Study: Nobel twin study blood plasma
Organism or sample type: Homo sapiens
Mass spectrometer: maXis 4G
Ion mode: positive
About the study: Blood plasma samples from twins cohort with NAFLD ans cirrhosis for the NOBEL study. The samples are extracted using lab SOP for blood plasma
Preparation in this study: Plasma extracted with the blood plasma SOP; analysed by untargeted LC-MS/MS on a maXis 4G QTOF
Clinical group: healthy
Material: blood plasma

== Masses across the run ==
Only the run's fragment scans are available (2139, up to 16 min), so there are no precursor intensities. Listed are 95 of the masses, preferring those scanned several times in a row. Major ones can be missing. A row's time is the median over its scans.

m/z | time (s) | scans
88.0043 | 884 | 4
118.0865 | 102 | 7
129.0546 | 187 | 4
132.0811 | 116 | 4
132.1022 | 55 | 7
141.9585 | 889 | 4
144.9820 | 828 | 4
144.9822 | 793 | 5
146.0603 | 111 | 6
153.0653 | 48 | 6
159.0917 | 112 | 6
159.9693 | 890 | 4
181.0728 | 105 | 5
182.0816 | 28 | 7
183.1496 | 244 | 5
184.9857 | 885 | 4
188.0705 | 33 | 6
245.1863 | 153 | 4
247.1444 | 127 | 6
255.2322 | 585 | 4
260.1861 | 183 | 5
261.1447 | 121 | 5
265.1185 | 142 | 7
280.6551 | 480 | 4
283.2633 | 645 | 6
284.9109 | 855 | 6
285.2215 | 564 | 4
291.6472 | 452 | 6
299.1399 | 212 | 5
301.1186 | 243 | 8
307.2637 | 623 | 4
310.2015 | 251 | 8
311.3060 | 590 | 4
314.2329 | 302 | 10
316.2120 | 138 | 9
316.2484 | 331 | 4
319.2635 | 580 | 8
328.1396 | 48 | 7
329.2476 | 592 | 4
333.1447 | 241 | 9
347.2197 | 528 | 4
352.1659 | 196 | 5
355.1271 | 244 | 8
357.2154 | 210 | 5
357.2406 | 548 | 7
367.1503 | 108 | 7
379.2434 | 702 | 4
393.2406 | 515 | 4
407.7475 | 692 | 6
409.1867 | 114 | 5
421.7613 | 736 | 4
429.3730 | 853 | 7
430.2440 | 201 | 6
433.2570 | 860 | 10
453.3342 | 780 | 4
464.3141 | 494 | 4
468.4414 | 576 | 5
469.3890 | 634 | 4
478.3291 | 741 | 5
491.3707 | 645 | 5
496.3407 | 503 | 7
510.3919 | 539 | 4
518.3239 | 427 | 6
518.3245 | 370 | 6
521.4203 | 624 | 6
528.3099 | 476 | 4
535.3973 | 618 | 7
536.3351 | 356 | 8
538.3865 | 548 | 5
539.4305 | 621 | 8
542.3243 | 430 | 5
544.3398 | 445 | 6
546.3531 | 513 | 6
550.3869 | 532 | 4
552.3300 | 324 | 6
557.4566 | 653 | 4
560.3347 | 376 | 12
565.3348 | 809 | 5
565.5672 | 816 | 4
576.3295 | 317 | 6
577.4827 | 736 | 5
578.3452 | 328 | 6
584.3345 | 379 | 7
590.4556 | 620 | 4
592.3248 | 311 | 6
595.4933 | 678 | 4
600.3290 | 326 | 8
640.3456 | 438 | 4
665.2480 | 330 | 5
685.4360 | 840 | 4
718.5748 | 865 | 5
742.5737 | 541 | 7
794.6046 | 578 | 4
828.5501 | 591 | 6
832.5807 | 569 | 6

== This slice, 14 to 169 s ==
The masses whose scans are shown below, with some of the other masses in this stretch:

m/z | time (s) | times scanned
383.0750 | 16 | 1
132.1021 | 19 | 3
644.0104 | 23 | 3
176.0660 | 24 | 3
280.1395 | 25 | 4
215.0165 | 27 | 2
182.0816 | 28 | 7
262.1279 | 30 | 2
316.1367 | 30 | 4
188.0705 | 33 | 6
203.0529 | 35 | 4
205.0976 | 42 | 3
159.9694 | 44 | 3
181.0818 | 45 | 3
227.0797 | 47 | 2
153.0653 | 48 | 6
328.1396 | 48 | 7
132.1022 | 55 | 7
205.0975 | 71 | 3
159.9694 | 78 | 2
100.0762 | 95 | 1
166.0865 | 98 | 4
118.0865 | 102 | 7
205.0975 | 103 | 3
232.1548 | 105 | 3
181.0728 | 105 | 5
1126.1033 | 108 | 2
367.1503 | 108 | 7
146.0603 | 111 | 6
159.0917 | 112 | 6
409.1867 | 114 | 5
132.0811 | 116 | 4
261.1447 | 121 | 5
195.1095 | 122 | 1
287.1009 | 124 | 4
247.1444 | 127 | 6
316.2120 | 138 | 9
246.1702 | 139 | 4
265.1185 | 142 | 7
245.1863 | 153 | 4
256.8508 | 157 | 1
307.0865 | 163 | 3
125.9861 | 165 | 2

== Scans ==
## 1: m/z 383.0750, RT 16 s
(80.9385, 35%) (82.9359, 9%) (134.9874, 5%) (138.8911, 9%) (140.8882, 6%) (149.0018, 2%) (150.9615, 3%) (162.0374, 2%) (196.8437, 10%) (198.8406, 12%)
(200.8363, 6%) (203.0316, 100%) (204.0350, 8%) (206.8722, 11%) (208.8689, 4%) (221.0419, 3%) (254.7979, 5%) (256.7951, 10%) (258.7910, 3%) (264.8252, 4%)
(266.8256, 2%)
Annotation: Reads as inorganic or metal-containing ion. Confidence 0.80.

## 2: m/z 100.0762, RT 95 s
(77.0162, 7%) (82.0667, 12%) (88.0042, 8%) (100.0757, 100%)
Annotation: Ion formula probably C5H10NO+. This scan alone may not settle the call.

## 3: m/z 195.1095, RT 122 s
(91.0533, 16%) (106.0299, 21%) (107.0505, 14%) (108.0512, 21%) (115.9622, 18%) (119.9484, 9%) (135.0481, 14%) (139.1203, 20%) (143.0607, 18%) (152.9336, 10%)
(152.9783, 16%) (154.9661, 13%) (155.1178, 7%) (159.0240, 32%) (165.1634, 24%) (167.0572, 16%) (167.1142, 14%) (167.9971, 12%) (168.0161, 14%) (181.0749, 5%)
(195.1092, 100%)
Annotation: Losses from the precursor: CO to 167.1142. By mass alone: 155.1178 C8H15N2O+.

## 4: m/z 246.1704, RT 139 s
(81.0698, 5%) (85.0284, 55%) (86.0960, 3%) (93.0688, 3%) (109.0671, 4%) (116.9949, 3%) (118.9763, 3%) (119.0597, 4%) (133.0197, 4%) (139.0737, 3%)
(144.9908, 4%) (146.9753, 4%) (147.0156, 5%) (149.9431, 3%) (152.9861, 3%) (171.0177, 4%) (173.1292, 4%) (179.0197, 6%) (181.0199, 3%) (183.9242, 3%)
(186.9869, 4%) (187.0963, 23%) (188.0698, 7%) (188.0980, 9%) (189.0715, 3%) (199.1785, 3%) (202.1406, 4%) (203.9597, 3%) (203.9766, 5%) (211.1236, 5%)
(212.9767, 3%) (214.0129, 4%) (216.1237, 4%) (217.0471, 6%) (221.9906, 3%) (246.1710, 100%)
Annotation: Composition C12H24NO4+; not identified further. Confidence 0.97.
Peak assignments: 246.1710 = C12H24NO4+ (precursor) | 216.1237 = C10H18NO4+ (loss of C2H6) | 187.0963 = C9H15O4+ (loss of C3H9N) | 86.0960 = C5H12N+ | 85.0284 = C4H5O2+ | 81.0698 = C6H9+

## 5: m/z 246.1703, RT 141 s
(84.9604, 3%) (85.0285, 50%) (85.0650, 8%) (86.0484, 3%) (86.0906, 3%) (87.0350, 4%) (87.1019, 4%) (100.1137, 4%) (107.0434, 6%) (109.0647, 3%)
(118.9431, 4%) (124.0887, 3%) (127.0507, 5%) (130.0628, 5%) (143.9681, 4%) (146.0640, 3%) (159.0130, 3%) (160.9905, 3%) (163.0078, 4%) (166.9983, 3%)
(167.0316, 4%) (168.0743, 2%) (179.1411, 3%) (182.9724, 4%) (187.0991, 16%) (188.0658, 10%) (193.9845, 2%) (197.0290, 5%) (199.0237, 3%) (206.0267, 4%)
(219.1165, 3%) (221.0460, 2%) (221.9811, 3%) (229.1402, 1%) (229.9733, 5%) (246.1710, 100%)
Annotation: Composition C12H24NO4+; not identified further. Confidence 0.97.
Peak assignments: 246.1710 = C12H24NO4+ (precursor) | 109.0647 = C7H9O+ | 85.0650 = C5H9O+ | 85.0285 = C4H5O2+

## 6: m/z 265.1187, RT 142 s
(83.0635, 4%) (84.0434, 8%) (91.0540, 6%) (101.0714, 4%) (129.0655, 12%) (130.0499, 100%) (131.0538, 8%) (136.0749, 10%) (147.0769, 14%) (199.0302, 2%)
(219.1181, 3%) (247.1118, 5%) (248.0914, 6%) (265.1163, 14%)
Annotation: Neutral formula C13H16N2O4 ([M+H]+); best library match Phenylacetylglutamine, SMILES C(C(O)=NC(CCC(=N)O)C(=O)O)c1ccccc1.
Peak assignments: 265.1163 = C13H17N2O4+ (precursor) | 248.0914 = C13H14NO4+ (loss of NH3) | 147.0769 = C5H11N2O3+ | 136.0749 = C8H10NO+ | 130.0499 = C5H8NO3+ | 129.0655 = C5H9N2O2+ | 101.0714 = C4H9N2O+ | 91.0540 = C7H7+ benzyl/tropylium

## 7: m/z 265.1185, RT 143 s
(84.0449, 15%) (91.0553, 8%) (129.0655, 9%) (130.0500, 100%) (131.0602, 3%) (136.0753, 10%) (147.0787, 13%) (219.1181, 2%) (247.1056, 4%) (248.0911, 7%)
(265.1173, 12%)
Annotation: C13H16N2O4, seen as [M+H]+. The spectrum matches Phenylacetylglutamine, N=C(O)CCC(N=C(O)Cc1ccccc1)C(=O)O (MSI level 2).
Peak assignments: 265.1173 = C13H17N2O4+ (precursor) | 248.0911 = C13H14NO4+ (loss of NH3) | 136.0753 = C8H10NO+ | 130.0500 = C5H8NO3+ | 129.0655 = C5H9N2O2+ | 84.0449 = C4H6NO+

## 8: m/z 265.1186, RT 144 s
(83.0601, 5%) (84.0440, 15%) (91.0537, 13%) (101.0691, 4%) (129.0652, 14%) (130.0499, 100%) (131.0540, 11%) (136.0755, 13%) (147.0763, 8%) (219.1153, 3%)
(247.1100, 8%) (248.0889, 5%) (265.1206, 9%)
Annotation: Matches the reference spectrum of Phenylacetylglutamine. Formula C13H16N2O4, ion [M+H]+, structure N=C(O)CCC(N=C(O)Cc1ccccc1)C(=O)O.
Peak assignments: 265.1206 = C13H17N2O4+ (precursor) | 147.0763 = C5H11N2O3+ | 136.0755 = C8H10NO+ | 130.0499 = C5H8NO3+ | 129.0652 = C5H9N2O2+ | 91.0537 = C7H7+ benzyl/tropylium | 84.0440 = C4H6NO+ | 83.0601 = C4H7N2+

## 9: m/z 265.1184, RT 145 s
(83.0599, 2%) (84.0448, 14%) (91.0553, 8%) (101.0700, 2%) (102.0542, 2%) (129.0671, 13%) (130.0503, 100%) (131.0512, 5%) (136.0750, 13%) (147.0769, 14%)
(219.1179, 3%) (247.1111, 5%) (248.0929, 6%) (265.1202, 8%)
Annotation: [M+H]+, C13H16N2O4, N=C(O)CCC(N=C(O)Cc1ccccc1)C(=O)O, Phenylacetylglutamine [level 2].
Peak assignments: 265.1202 = C13H17N2O4+ (precursor) | 248.0929 = C13H14NO4+ (loss of NH3) | 147.0769 = C5H11N2O3+ | 136.0750 = C8H10NO+ | 130.0503 = C5H8NO3+ | 102.0542 = C4H8NO2+ | 101.0700 = C4H9N2O+ | 84.0448 = C4H6NO+ | 83.0599 = C4H7N2+

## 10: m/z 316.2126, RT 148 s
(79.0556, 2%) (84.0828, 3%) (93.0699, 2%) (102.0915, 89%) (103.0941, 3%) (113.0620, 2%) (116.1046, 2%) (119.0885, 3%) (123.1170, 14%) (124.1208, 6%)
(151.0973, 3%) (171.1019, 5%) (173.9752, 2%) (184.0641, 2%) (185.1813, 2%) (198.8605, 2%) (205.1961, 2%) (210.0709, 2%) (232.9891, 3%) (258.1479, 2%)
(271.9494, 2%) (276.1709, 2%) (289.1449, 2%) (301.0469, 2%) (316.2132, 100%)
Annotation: C16H30NO5+; most likely C16H29NO5 as [M+H]+. No structure assigned. This scan alone may not settle the call. Confidence 0.73.
Ranked candidates for C16H29NO5 [M+H]+: COC(=O)CCC(=O)OCCN1C(C)(C)CC(O)CC1(C)C (0.16) | something else (0.84)
Peak assignments: 316.2132 = C16H30NO5+ (precursor) | 171.1019 = C9H15O3+ | 123.1170 = C9H15+ | 102.0915 = C5H12NO+

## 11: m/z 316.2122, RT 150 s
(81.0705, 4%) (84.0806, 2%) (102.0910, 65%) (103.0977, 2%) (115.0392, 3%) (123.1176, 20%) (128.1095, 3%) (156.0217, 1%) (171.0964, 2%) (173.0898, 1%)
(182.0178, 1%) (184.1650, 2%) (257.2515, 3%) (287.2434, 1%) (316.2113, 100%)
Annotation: C16H30NO5+; most likely C16H29NO5 as [M+H]+. No structure assigned. This scan alone may not settle the call. Confidence 0.74.
Ranked candidates for C16H29NO5 [M+H]+: COC(=O)CCC(=O)OCCN1C(C)(C)CC(O)CC1(C)C (0.16) | something else (0.84)
Peak assignments: 316.2113 = C16H30NO5+ (precursor) | 123.1176 = C9H15+ | 115.0392 = C5H7O3+ | 102.0910 = C5H12NO+ | 81.0705 = C6H9+

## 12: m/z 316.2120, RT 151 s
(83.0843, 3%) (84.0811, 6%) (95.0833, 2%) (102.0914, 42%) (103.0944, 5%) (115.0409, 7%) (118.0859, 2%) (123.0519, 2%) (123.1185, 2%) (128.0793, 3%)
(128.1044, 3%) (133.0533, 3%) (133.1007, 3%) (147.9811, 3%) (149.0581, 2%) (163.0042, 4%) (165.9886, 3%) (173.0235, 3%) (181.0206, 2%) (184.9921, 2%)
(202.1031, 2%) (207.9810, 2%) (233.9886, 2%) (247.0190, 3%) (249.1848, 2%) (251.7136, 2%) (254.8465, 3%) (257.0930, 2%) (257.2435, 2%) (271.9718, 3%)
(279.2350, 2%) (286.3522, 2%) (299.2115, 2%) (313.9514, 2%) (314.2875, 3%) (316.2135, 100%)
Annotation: Ion formula probably C16H30NO5+. Confidence 0.55.
Peak assignments: 316.2135 = C16H30NO5+ (precursor) | 133.1007 = C10H13+ | 118.0859 = C5H12NO2+ | 115.0409 = C8H5N+• | 102.0914 = C5H12NO+ | 84.0811 = C5H10N+

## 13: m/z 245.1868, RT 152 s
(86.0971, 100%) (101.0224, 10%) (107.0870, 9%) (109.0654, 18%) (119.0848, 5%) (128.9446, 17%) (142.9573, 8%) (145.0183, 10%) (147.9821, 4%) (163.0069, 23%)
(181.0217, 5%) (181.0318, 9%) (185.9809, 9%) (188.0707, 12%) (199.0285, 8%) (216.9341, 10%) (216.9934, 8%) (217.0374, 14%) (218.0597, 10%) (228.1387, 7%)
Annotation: C12H25N2O3+; most likely C12H24N2O3 as [M+H]+. No structure assigned. This scan alone may not settle the call. Confidence 0.85.
Ranked candidates for C12H24N2O3 [M+H]+: Leucylleucine, CC(C)CC(N)C(=O)NC(CC(C)C)C(=O)O (0.06) | H-Leu-Ile-OH, CCC(C)C(NC(=O)C(N)CC(C)C)C(=O)O (0.06) | 4-methyl-2-(pentylcarbamoylamino)pentanoic acid, CCCCCNC(=O)NC(CC(C)C)C(=O)O (0.03) | something else (0.85)
Peak assignments: 119.0848 = C9H11+ | 109.0654 = C7H9O+ | 101.0224 = C4H5O3+ | 86.0971 = C5H12N+

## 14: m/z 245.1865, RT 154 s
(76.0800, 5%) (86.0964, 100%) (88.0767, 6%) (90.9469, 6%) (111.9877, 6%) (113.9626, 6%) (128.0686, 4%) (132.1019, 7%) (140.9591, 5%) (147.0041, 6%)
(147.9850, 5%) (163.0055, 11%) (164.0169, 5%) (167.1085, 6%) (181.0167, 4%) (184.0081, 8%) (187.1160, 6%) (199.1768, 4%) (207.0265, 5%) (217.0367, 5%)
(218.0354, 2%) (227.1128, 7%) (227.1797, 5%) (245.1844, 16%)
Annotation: Tentatively Leucylleucine, CC(C)CC(N)C(=O)NC(CC(C)C)C(=O)O or a related isomer (C12H24N2O3, [M+H]+). Confidence 0.55.
Ranked candidates for C12H24N2O3 [M+H]+: Leucylleucine, CC(C)CC(N)C(=O)NC(CC(C)C)C(=O)O (0.13) | H-Leu-Ile-OH, CCC(C)C(NC(=O)C(N)CC(C)C)C(=O)O (0.07) | H-Ile-Leu-OH, CCC(C)C(N)C(=O)NC(CC(C)C)C(=O)O (0.04) | something else (0.76)
Peak assignments: 245.1844 = C12H25N2O3+ (precursor) | 132.1019 = C6H14NO2+ | 86.0964 = C5H12N+

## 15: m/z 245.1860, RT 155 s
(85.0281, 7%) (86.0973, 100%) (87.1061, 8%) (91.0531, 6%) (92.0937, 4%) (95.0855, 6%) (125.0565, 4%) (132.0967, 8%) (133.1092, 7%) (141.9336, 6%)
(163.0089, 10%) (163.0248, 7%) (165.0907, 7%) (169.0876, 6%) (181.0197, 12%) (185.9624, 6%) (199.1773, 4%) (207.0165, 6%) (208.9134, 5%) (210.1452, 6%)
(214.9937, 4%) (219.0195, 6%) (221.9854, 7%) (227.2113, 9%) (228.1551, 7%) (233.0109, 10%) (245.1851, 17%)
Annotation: C12H25N2O3+; most likely C12H24N2O3 as [M+H]+. No structure assigned. Confidence 0.90.
Ranked candidates for C12H24N2O3 [M+H]+: Leucylleucine, CC(C)CC(N)C(=O)NC(CC(C)C)C(=O)O (0.11) | H-Leu-Ile-OH, CCC(C)C(NC(=O)C(N)CC(C)C)C(=O)O (0.09) | something else (0.80)
Peak assignments: 245.1851 = C12H25N2O3+ (precursor) | 95.0855 = C7H11+ | 86.0973 = C5H12N+ | 85.0281 = C4H5O2+

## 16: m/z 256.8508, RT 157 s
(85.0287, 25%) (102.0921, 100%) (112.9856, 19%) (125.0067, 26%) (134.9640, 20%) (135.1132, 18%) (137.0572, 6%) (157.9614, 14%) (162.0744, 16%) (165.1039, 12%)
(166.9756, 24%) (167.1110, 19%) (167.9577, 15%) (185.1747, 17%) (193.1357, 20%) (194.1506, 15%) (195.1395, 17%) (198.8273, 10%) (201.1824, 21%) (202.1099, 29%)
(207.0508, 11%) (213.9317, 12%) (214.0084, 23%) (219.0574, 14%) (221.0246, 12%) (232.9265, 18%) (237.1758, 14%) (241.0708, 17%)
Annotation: Not annotated.

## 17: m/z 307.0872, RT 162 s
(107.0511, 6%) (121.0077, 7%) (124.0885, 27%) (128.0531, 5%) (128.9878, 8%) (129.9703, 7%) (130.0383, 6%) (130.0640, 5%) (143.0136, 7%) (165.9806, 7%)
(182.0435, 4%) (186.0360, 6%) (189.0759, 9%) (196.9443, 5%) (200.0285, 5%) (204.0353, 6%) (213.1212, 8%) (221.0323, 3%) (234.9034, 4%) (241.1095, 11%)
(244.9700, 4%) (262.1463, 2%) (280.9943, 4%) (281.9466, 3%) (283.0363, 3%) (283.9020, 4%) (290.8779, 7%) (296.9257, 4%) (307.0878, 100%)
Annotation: C13H15N4O3S+; most likely C13H14N4O3S as [M+H]+. No structure assigned. Confidence 0.86. Class: Benzene and substituted derivatives. This scan alone may not settle the call.
Ranked candidates for C13H14N4O3S [M+H]+: Cc1cc(C)nc(NS(=O)(=O)c2ccc(NC=O)cc2)n1 (0.31) | formylsulfamethin, Cc1cc(NS(=O)(=O)c2ccc(NC=O)cc2)nc(C)n1 (0.10) | C=Nc1ccc(S(=O)(=O)Nc2nc(C)cc(C)n2)cc1O (in silico) (0.04) | something else (0.55)
Peak assignments: 307.0878 = C13H15N4O3S+ (precursor) | 241.1095 = C13H13N4O+ (loss of H2O2S) | 204.0353 = C10H8N2OS+• | 200.0285 = C10H6N3S+ | 182.0435 = C6H6N4O3+• | 128.9878 = C4H3NO2S+• | 128.0531 = C6H10NS+

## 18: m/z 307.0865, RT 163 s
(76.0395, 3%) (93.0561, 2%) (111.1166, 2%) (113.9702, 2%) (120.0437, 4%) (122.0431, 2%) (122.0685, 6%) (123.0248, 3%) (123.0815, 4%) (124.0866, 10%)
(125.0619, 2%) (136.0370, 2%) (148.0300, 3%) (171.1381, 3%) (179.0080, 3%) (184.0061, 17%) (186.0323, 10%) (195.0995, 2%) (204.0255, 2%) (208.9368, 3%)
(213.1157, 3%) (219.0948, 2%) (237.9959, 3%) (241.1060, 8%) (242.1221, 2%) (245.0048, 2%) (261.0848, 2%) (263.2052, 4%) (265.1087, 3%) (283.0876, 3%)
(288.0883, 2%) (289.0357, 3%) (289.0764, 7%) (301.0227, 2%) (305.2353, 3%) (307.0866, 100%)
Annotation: C13H15N4O3S+; most likely C13H14N4O3S as [M+H]+. No structure assigned. Confidence 0.76. Class: Benzene and substituted derivatives.
Ranked candidates for C13H14N4O3S [M+H]+: formylsulfamethin, Cc1cc(NS(=O)(=O)c2ccc(NC=O)cc2)nc(C)n1 (0.13) | C=Nc1ccc(S(=O)(=O)Nc2nc(C)cc(C)n2)cc1O (in silico) (0.11) | C=Nc1ccc(S(=O)(=O)Nc2nc(C)cc(C)n2)c(O)c1 (in silico) (0.04) | something else (0.72)
Peak assignments: 307.0866 = C13H15N4O3S+ (precursor) | 289.0764 = C13H13N4O2S+ (loss of H2O) | 219.0948 = C12H15N2S+ (loss of CN2O3) | 195.0995 = C9H13N3O2+• | 186.0323 = C6H8N3O2S+ | 184.0061 = C7H6NO3S+ | 136.0370 = C5H4N4O+• | 124.0866 = C6H10N3+ | 120.0437 = C7H6NO+ | 76.0395 = C2H6NO2+

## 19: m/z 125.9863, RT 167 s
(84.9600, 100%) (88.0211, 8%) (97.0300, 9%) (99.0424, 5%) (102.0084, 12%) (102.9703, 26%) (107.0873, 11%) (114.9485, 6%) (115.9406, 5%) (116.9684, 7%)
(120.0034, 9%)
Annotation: Reads as inorganic or metal-containing ion. Confidence 0.80.

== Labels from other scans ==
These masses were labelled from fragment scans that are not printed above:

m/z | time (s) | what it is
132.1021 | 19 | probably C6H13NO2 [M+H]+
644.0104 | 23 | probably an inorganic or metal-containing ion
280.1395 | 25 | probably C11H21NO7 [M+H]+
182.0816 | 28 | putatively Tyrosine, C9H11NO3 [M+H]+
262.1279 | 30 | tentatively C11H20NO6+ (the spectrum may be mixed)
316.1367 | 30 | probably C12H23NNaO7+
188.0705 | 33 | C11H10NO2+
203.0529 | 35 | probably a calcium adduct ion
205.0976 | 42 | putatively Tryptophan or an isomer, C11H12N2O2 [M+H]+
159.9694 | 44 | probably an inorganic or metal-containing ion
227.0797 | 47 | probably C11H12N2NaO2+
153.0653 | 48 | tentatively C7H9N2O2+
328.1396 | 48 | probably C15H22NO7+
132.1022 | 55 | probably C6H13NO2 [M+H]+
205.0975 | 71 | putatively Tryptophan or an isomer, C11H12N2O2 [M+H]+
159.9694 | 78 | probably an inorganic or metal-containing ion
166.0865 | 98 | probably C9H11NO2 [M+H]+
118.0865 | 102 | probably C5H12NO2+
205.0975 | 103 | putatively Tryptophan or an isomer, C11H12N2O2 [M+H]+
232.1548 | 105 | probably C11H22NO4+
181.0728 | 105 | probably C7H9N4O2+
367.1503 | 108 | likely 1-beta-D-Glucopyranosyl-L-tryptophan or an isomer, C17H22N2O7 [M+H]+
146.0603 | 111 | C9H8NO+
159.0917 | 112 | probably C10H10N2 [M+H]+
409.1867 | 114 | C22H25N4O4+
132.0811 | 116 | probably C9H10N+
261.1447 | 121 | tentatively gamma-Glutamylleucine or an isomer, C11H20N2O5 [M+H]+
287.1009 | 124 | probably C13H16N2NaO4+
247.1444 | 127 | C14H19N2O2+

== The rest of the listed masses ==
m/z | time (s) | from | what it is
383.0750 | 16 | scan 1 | probably an inorganic or metal-containing ion
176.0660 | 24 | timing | probably [M+2Na-H]+ of the molecule that gives 132.1021 (C6H13NO2)
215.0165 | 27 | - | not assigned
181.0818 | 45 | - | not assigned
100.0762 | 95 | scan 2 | tentatively C5H10NO+
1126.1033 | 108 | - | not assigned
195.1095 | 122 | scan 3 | not assigned
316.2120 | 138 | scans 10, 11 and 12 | probably C16H29NO5 [M+H]+
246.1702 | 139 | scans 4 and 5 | C12H24NO4+
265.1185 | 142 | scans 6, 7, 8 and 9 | putatively Phenylacetylglutamine, C13H16N2O4 [M+H]+
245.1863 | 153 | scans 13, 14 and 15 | tentatively Leucylleucine or an isomer, C12H24N2O3 [M+H]+
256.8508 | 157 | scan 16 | not assigned
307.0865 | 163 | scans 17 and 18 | probably C13H14N4O3S [M+H]+
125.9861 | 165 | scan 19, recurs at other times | probably an inorganic or metal-containing ion (perhaps background, or a peak's tail)

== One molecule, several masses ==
- At 19 s, 2 masses probably come from one molecule, C6H13NO2: 132.1021 [M+H]+ and 176.0660 [M+2Na-H]+.